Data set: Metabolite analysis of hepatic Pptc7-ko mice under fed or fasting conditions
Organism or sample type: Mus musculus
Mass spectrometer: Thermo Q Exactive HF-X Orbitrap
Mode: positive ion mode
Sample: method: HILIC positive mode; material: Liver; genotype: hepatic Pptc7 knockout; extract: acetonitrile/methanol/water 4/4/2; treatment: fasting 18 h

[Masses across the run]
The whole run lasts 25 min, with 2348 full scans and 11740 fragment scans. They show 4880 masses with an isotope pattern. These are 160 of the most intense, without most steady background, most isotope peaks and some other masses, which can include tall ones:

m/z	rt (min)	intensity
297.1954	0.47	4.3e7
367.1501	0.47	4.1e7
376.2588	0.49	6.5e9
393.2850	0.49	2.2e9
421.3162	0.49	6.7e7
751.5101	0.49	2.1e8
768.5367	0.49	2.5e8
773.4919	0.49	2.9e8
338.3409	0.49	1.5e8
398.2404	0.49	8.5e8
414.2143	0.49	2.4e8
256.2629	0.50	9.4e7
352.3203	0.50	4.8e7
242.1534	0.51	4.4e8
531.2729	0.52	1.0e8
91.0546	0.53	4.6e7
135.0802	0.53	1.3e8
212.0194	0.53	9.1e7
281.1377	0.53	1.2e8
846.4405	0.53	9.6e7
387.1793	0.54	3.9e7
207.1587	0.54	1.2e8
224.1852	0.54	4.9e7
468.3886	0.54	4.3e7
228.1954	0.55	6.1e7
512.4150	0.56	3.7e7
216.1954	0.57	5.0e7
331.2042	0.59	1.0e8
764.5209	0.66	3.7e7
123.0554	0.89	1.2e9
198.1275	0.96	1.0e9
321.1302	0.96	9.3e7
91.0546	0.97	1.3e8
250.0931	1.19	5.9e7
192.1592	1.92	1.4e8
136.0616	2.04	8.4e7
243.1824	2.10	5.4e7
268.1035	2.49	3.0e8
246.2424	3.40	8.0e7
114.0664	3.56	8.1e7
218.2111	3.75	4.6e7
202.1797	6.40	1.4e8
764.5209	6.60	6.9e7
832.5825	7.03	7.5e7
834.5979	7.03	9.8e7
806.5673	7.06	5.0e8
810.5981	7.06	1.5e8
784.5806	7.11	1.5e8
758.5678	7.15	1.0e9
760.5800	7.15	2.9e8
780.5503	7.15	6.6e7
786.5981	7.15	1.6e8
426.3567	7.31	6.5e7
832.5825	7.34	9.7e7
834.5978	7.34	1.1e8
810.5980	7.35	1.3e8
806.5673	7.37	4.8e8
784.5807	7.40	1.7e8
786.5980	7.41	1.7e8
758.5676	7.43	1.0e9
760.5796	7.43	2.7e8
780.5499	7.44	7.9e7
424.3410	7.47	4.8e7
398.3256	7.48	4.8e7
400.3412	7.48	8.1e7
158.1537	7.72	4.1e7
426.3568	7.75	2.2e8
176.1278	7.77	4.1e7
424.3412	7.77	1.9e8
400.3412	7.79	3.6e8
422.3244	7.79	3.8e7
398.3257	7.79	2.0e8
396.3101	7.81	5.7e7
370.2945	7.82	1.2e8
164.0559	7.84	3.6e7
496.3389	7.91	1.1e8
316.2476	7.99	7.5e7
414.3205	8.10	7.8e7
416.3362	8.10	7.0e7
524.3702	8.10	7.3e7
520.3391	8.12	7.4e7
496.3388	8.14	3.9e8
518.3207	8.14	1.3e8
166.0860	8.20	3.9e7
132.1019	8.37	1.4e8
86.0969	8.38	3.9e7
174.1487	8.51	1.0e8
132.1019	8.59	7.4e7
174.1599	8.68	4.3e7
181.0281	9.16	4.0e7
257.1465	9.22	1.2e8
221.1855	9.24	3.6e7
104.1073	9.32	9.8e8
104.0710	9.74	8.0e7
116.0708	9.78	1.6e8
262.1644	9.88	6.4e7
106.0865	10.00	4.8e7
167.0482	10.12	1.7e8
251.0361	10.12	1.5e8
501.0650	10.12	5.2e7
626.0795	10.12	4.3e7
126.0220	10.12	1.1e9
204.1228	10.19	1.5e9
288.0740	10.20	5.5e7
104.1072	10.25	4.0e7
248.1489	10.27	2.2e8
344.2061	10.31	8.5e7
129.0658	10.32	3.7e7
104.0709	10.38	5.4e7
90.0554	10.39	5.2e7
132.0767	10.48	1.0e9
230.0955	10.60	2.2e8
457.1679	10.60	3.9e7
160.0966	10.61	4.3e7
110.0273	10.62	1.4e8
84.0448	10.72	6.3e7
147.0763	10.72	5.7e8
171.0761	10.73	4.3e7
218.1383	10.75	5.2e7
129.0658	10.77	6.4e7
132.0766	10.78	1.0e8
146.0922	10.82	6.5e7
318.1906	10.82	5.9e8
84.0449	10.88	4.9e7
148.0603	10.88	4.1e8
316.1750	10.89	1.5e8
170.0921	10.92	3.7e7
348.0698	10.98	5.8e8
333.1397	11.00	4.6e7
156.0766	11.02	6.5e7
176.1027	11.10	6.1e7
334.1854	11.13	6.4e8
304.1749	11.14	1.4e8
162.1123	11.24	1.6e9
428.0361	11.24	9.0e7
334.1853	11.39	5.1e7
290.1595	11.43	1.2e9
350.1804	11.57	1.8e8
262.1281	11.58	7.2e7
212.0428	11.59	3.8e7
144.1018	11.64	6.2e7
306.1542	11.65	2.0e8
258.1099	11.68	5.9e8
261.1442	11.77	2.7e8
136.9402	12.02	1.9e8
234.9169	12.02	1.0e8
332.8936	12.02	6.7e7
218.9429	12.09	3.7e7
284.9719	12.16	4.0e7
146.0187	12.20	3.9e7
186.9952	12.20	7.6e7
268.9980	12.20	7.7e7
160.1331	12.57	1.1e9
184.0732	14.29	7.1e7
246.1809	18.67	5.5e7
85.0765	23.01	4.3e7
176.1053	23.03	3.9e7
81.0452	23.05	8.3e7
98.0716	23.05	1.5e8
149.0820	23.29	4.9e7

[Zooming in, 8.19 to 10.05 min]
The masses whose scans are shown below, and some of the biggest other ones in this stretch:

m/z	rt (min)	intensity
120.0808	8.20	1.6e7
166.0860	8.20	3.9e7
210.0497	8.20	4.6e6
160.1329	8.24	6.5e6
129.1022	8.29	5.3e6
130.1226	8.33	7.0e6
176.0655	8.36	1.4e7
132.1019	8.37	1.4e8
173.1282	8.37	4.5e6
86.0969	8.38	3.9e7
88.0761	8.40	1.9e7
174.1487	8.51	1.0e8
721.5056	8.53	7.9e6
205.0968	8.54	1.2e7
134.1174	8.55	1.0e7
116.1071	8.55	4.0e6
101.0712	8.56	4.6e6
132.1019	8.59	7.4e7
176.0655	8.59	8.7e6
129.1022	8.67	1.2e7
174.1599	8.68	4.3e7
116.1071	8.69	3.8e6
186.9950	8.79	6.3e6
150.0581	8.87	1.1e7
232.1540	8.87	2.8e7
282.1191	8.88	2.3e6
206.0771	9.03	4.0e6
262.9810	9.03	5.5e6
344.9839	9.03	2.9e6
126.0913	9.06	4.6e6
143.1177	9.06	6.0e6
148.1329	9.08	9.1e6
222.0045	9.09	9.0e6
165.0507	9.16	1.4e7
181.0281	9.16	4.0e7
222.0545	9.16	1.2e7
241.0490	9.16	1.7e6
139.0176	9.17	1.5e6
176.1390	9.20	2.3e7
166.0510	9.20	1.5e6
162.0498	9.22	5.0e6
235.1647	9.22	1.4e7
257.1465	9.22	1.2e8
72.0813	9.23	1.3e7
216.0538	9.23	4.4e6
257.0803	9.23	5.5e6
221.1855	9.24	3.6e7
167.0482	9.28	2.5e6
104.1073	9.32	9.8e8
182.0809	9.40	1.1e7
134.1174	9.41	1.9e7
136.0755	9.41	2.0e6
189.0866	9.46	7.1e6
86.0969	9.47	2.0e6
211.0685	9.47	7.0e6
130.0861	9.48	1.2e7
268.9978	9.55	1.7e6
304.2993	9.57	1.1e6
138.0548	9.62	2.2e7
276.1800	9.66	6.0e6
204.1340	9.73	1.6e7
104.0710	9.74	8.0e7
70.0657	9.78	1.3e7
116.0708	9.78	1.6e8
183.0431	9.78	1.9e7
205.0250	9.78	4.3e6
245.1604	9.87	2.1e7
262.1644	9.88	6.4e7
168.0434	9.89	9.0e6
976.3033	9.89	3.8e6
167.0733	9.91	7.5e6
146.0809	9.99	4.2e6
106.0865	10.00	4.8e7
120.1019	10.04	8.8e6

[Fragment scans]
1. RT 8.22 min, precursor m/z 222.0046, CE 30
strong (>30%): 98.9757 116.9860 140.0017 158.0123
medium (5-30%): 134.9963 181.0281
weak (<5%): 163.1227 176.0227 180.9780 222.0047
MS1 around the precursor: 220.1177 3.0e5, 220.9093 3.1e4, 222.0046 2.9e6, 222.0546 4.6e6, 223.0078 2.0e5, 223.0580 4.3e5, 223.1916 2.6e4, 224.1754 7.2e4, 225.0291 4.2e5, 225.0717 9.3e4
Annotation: Probably not a sample metabolite as such: calcium adduct ion, CaC6H9NO4Na+. Estimated probability 0.94. The spectrum may be mixed.

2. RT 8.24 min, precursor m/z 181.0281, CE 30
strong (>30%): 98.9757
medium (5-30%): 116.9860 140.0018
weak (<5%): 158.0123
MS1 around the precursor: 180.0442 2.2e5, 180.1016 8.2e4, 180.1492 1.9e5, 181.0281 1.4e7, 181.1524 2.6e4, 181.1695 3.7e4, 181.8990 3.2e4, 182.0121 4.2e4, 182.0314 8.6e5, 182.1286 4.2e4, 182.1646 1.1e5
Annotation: Probably not a sample metabolite as such: calcium adduct ion, CaC6H9N2O2+. Estimated probability 0.89.

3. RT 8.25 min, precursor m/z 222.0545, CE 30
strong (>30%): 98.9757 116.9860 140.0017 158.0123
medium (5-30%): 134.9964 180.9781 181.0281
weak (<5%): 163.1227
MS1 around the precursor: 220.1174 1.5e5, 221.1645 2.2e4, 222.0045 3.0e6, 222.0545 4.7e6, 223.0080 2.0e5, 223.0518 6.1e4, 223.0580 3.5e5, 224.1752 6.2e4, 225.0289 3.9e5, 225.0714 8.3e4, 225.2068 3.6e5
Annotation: Probably not a sample metabolite as such: calcium adduct ion, CaC8H12N3O2+. Estimated probability 0.70.

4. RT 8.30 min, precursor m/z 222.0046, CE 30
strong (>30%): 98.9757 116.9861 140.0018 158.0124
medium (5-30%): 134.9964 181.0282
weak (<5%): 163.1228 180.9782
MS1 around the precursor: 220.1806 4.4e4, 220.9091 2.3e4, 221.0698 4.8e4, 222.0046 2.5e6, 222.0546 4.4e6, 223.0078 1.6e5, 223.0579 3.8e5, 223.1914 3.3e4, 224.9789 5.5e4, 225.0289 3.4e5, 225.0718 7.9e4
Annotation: Probably not a sample metabolite as such: calcium adduct ion, CaC6H9NO4Na+. Estimated probability 0.94. The spectrum may be mixed.

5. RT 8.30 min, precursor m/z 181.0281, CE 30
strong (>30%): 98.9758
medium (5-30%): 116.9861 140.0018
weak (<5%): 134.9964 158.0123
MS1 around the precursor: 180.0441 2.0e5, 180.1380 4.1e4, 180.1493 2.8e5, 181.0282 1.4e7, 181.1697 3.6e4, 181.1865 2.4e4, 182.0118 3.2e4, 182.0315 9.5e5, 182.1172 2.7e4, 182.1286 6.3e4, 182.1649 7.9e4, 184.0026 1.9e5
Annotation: Probably not a sample metabolite as such: calcium adduct ion, CaC6H9N2O2+. Estimated probability 0.89.

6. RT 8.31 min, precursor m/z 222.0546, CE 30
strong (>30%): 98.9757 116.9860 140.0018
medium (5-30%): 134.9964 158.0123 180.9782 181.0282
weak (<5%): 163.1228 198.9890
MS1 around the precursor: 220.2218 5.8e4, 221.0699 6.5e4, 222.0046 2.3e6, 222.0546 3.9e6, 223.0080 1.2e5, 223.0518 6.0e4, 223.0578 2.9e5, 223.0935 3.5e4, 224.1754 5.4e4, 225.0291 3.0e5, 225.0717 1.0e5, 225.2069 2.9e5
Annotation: Probably not a sample metabolite as such: calcium adduct ion, CaC8H12N3O2+. Estimated probability 0.70.

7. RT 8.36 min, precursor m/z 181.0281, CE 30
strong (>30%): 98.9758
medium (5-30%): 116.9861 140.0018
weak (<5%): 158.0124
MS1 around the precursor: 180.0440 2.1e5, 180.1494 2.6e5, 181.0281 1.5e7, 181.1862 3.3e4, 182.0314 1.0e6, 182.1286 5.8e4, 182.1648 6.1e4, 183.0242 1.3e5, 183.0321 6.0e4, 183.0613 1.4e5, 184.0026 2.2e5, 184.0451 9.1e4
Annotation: Probably not a sample metabolite as such: calcium adduct ion, CaC6H9N2O2+. Estimated probability 0.89.

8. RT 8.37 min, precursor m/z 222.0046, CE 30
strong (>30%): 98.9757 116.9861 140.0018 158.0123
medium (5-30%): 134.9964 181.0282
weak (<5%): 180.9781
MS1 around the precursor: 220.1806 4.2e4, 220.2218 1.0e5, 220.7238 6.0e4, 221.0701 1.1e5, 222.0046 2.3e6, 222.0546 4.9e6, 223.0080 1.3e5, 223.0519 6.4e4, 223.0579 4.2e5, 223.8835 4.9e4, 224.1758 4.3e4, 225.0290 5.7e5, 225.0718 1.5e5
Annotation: Probably not a sample metabolite as such: calcium adduct ion, CaC6H9NO4Na+. Estimated probability 0.94. The spectrum may be mixed.

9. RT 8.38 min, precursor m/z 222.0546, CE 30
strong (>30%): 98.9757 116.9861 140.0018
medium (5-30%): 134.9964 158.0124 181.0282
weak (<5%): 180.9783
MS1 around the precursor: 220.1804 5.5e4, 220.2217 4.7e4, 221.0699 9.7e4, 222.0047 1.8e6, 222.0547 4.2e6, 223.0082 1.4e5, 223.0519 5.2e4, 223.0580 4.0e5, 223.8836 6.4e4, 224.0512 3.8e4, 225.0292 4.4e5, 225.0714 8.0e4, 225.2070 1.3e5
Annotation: Probably not a sample metabolite as such: calcium adduct ion, CaC8H12N3O2+. Estimated probability 0.70.

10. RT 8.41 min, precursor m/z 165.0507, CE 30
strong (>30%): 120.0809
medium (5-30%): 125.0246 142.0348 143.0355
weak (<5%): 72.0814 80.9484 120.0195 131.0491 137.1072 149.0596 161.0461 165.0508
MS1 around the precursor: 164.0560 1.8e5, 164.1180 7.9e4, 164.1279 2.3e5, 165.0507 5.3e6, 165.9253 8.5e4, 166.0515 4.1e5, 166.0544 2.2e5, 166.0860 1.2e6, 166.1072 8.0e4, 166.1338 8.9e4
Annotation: Tentative composition C5H13N2S2+. This ion alone may not settle the call. Some main peaks are unassigned, so the spectrum may be mixed.

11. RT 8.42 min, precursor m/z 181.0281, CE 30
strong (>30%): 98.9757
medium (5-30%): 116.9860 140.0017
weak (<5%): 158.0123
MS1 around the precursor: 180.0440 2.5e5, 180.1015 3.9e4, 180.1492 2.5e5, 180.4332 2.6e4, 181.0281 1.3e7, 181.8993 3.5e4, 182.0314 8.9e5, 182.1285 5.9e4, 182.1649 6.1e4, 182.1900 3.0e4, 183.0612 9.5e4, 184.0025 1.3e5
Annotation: Probably not a sample metabolite as such: calcium adduct ion, CaC6H9N2O2+. Estimated probability 0.89.

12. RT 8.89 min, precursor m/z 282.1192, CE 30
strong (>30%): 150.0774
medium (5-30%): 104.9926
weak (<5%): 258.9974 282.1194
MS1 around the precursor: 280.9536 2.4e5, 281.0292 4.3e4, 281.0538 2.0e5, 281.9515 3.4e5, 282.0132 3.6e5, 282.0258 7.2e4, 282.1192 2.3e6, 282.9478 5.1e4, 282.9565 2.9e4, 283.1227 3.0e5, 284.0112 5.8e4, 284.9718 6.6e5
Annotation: Ion formula C11H16N5O4+; adduct and structure open. Estimated probability 0.99. Class: Purine nucleosides.

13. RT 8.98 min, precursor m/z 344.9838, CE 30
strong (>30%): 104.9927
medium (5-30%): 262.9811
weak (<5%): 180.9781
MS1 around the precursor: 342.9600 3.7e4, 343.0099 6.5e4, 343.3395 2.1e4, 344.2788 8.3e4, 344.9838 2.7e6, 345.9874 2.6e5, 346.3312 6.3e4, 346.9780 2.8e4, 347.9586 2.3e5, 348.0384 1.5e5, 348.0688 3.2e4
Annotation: C7H7N4NaO9P+ fits the precursor's mass; [M+Na]+ of C7H7N4O9P. Structure not assigned.

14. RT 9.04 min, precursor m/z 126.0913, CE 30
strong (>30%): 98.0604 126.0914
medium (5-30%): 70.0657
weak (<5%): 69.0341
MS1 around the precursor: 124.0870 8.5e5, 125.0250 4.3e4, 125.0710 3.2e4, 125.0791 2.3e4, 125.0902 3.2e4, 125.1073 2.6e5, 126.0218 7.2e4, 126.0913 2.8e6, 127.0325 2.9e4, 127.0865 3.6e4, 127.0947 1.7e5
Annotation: Assigned ions: 98.0604 C5H8NO+, 70.0657 C4H8N+, 69.0341 C4H5O+. Ion formula C7H12NO+; adduct and structure open. Estimated probability 1.00.
Ranked candidates: 1-(3-hydroxypropyl)pyrrolidin-2-one, O=C1CCCN1CCCO as [M+H-H2O]+, p=0.34; 1-prop-2-enylpyrrolidin-2-one, C=CCN1CCCC1=O as [M+H]+, p=0.03; something else, p=0.63

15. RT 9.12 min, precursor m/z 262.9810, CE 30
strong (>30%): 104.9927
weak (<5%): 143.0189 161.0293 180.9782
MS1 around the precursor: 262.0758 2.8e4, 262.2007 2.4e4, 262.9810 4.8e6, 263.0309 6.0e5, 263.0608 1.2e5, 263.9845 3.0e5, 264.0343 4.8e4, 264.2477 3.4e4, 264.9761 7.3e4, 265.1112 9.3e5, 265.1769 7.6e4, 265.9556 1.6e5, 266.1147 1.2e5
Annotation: Comes out with scan 13, whose fragments include this mass, so it may be a piece broken off in the ion source. Without that clue: Formula candidates: C5H4N4O7P+, score 0.11.

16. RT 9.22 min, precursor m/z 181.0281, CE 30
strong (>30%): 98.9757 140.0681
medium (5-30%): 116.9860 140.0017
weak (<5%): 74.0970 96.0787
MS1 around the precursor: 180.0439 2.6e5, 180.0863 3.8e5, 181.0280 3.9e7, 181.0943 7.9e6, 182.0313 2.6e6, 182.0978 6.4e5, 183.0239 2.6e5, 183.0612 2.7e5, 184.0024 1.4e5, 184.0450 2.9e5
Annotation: Probably not a sample metabolite as such: calcium adduct ion, CaC6H9N2O2+. This scan alone may not settle the call. Estimated probability 0.88.

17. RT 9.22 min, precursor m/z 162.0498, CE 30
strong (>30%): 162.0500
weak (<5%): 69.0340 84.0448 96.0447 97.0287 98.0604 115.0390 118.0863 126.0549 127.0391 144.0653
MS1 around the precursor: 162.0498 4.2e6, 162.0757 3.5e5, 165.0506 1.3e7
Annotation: Fragments with one fitting formula: 96.0447 C5H6NO+, 84.0448 C4H6NO+. Possible markers: 84.0448 (glutamate or glutamine fragment).

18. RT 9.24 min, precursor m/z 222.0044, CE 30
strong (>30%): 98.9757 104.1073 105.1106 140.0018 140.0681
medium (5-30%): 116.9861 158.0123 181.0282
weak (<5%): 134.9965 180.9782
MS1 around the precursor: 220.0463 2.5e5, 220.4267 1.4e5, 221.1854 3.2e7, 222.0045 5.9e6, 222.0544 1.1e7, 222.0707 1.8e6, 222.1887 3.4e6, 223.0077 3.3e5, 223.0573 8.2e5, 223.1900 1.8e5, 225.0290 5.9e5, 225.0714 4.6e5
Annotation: Probably not a sample metabolite as such: calcium adduct ion, CaC6H9NO4Na+. Estimated probability 0.60. The spectrum may be mixed.

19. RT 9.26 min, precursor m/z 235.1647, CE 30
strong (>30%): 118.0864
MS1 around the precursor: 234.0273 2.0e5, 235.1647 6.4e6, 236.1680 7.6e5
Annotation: Ion formula C10H23N2O4+; adduct and structure open. This scan alone may not settle the call. Estimated probability 0.97.

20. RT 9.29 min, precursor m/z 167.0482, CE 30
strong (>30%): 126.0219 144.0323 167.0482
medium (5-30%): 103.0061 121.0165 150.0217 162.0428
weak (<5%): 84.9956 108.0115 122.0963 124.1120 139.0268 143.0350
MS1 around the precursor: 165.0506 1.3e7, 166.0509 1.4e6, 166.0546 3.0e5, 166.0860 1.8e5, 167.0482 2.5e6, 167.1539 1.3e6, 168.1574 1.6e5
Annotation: Tentative composition C4H11N2O3S+. This spectrum alone may not be enough to confirm it.

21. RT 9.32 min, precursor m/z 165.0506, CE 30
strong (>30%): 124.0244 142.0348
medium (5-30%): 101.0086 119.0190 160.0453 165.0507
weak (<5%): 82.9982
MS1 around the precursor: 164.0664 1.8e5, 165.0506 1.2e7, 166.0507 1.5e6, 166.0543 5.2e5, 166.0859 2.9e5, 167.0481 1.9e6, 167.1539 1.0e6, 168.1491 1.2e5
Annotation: Probably not a sample metabolite as such: magnesium adduct ion, MgC6H9N2O2+. Estimated probability 0.94.

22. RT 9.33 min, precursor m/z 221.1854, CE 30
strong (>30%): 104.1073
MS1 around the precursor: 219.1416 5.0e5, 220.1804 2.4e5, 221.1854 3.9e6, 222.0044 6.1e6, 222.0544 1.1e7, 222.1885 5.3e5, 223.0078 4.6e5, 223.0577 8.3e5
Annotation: Tentative composition C10H25N2O3+. This scan alone may not settle the call. Estimated probability 0.69.

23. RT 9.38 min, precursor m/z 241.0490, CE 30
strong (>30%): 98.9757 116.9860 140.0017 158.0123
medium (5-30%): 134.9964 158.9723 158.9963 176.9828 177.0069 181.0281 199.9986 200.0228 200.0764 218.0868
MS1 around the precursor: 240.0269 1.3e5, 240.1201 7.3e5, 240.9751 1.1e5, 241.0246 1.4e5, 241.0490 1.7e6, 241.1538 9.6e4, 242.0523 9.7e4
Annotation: Probably not a sample metabolite as such: calcium adduct ion, CaC8H13N2O4+. Estimated probability 0.88.

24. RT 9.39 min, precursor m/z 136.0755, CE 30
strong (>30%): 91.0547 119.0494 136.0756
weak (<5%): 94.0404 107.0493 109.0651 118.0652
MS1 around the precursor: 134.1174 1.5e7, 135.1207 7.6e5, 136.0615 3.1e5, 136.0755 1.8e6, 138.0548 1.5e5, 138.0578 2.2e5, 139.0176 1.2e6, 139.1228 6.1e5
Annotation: Fragments: 119.0494 C8H7O+, 91.0547 C7H7+. Ion formula C8H10NO+; adduct and structure open. May be an in-source fragment. Estimated probability 1.00.

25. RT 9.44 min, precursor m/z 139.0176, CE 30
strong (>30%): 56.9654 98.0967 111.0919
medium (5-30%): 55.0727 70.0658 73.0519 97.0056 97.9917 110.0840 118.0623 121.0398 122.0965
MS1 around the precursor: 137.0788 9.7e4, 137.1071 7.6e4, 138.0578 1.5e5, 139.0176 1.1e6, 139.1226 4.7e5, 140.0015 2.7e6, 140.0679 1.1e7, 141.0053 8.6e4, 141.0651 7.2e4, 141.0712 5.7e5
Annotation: Reads as inorganic or metal-containing ion. Estimated probability 0.80.

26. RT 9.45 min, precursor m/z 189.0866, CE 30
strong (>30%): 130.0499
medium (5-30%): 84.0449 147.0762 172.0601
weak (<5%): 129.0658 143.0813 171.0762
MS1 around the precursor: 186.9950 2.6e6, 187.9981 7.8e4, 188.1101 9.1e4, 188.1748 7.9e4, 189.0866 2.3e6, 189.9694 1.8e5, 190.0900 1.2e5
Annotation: Assigned product ions: 172.0601 C7H10NO4+, 130.0499 C5H8NO3+, 84.0449 C4H6NO+. [M+H]+ of Aceglutamide (C7H12N2O4); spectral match. CC(O)=NC(CCC(=N)O)C(=O)O

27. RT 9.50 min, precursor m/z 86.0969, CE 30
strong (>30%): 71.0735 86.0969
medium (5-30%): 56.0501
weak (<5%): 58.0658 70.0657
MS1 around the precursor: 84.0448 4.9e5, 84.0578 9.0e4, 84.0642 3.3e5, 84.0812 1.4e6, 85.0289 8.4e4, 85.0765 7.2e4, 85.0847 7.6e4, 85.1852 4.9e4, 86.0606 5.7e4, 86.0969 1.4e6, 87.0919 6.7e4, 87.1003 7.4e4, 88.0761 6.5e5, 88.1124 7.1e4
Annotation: Tentative composition C5H12N+. Estimated probability 0.84.
Ranked candidates: n,n,n-trimethylethenaminium, C=C[N+](C)(C)C as [M]+, p=0.17; diethyl(methanidylidene)azanium, [CH-]=[N+](CC)CC as [M+H]+, p=0.07; N-ethenyl-N-methylethanamine, C=CN(C)CC as [M+H]+, p=0.03; something else, p=0.73

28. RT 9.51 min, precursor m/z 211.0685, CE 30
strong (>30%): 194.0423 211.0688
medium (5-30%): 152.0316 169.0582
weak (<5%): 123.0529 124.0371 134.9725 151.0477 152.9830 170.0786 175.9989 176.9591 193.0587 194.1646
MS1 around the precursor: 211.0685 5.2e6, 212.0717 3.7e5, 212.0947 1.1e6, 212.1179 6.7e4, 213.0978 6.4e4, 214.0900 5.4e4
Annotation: Comes out with scan 26, and the two masses fit one molecule, C7H12N2O4, as [M+H]+ there and [M+Na]+ here. Mass differences fit NH3 to 194.0423, C2H2O to 169.0582, C2H4O2 to 151.0477. Fragments: 194.0423 C7H9NNaO4+, 152.0316 C5H7NNaO3+. Likely Aceglutamide, CC(=O)NC(CCC(N)=O)C(=O)O (C7H12N2O4, [M+Na]+). Estimated probability 0.86. Class: Carboxylic acids and derivatives.
Ranked candidates for C7H12N2O4 [M+Na]+: Aceglutamide, CC(=O)NC(CCC(N)=O)C(=O)O, p=0.86; something else, p=0.14

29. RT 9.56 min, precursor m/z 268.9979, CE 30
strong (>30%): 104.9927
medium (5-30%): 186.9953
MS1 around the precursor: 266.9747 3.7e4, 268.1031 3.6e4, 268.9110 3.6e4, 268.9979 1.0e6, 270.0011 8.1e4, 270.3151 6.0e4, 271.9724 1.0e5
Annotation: Probably not a sample metabolite as such: salt cluster ion, C6H9O6Na4+. This scan alone may not settle the call. Estimated probability 0.95.

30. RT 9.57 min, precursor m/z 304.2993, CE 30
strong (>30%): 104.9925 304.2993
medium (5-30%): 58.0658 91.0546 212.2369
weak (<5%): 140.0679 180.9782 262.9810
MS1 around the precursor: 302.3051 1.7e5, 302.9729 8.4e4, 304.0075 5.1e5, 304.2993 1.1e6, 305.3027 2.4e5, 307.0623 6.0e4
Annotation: Peaks explained: 212.2369 C14H30N+, 91.0546 C7H7+, 58.0658 C3H8N+. Ion formula C21H38N+; adduct and structure open. Estimated probability 1.00.

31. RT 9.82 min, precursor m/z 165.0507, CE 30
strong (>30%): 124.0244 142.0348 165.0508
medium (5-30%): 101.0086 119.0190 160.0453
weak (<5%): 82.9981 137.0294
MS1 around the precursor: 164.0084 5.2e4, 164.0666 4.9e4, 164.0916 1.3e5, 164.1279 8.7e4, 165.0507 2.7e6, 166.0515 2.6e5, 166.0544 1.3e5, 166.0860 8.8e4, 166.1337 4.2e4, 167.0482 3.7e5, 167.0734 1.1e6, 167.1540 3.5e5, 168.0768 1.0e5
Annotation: Probably not a sample metabolite as such: magnesium adduct ion, MgC6H9N2O2+. Estimated probability 0.94.

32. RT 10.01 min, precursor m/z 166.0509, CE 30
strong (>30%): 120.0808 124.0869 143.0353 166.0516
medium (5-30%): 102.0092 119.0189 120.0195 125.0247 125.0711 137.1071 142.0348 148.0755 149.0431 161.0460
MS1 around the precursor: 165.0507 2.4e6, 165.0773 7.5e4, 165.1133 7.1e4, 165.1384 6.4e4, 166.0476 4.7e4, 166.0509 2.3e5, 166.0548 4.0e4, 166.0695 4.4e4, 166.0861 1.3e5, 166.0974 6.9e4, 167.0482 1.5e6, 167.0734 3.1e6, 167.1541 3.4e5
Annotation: Not annotated. The spectrum may be mixed.

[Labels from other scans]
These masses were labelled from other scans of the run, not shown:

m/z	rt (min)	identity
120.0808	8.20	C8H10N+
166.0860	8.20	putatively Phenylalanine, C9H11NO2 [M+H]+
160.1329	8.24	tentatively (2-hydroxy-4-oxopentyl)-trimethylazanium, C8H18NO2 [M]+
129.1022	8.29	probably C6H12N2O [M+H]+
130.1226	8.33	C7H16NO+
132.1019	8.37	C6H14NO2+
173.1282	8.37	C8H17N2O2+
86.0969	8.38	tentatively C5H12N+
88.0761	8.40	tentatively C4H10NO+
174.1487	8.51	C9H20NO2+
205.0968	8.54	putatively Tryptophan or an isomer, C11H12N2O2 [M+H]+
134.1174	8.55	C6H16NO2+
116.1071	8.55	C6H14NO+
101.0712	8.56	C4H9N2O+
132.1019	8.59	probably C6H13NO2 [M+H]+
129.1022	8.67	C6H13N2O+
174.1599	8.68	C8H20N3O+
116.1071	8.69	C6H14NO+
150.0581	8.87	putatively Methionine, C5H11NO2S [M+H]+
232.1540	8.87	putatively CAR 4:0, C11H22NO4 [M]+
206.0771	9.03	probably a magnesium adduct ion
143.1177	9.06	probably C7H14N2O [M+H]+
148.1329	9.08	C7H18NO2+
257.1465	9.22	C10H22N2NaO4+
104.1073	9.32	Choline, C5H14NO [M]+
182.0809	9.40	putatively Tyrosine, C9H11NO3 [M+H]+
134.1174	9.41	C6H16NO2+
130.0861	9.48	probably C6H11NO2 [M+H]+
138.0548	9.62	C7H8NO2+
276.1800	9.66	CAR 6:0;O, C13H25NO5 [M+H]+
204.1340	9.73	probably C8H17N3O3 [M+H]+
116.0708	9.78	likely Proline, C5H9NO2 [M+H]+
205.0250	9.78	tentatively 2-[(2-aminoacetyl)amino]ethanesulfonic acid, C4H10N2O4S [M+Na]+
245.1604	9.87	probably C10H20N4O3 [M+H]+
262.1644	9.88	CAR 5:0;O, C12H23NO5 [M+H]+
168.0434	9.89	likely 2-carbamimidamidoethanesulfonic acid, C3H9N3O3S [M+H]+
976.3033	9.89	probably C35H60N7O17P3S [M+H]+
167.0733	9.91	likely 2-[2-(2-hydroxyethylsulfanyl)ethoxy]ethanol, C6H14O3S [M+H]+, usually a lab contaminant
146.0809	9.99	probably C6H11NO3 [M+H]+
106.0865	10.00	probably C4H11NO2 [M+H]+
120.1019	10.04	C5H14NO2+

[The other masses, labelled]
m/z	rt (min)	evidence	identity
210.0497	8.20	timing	probably [M+2Na-H]+ of the molecule that gives 166.0860 (putatively Phenylalanine)
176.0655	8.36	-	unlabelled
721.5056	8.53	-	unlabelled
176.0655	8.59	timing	probably [M+2Na-H]+ of the molecule that gives 132.1019 (C6H13NO2)
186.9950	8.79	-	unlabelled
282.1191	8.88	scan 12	C11H16N5O4+
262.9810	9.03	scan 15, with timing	probably an in-source fragment of the molecule that gives 344.9839 (C7H7N4O9P)
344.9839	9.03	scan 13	probably C7H7N4O9P [M+Na]+
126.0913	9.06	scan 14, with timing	probably [M+H-NH3]+ of the molecule that gives 143.1177 (C7H14N2O)
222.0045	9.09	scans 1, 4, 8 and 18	probably a calcium adduct ion
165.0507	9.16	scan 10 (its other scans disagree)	tentatively C5H13N2S2+ (the spectrum may be mixed)
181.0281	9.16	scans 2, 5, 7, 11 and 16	probably a calcium adduct ion
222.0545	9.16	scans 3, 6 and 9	probably a calcium adduct ion
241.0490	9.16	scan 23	probably a calcium adduct ion
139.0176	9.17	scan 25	probably an inorganic or metal-containing ion
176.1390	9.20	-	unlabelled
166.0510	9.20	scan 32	unlabelled
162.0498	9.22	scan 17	unlabelled
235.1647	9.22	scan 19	probably C10H23N2O4+
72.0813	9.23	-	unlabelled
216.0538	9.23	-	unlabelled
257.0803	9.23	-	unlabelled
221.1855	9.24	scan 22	tentatively C10H25N2O3+
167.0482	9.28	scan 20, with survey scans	probably an isotope peak of 165.0507, and not the ion that its scan alone suggests
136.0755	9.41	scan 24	C8H10NO+
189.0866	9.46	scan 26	putatively Aceglutamide, C7H12N2O4 [M+H]+
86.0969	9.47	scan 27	tentatively C5H12N+
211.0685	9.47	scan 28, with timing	probably [M+Na]+ of the molecule that gives 189.0866 (putatively Aceglutamide)
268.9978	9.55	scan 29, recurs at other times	probably a salt cluster ion (perhaps background, or a peak's tail)
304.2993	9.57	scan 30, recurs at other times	C21H38N+ (perhaps background, or a peak's tail)
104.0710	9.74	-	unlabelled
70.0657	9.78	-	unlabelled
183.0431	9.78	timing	probably [M+H]+ of the molecule that gives 205.0250 (tentatively 2-[(2-aminoacetyl)amino]ethanesulfonic acid)

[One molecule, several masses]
- At 8.20 min, 2 masses probably come from one molecule, putatively Phenylalanine (C9H11NO2): 166.0860 [M+H]+ and 210.0497 [M+2Na-H]+.
- At 8.59 min, 2 masses probably come from one molecule, C6H13NO2: 132.1019 [M+H]+ and 176.0655 [M+2Na-H]+.
- At 9.03 min, 2 masses probably come from one molecule, C7H7N4O9P: 344.9839 [M+Na]+ and 262.9810 fragment.
- At 9.06 min, 2 masses probably come from one molecule, C7H14N2O: 143.1177 [M+H]+ and 126.0913 [M+H-NH3]+.
- At 9.46 min, 2 masses probably come from one molecule, putatively Aceglutamide (C7H12N2O4): 189.0866 [M+H]+ and 211.0685 [M+Na]+.
- At 9.78 min, 2 masses probably come from one molecule, tentatively 2-[(2-aminoacetyl)amino]ethanesulfonic acid (C4H10N2O4S): 205.0250 [M+Na]+ and 183.0431 [M+H]+.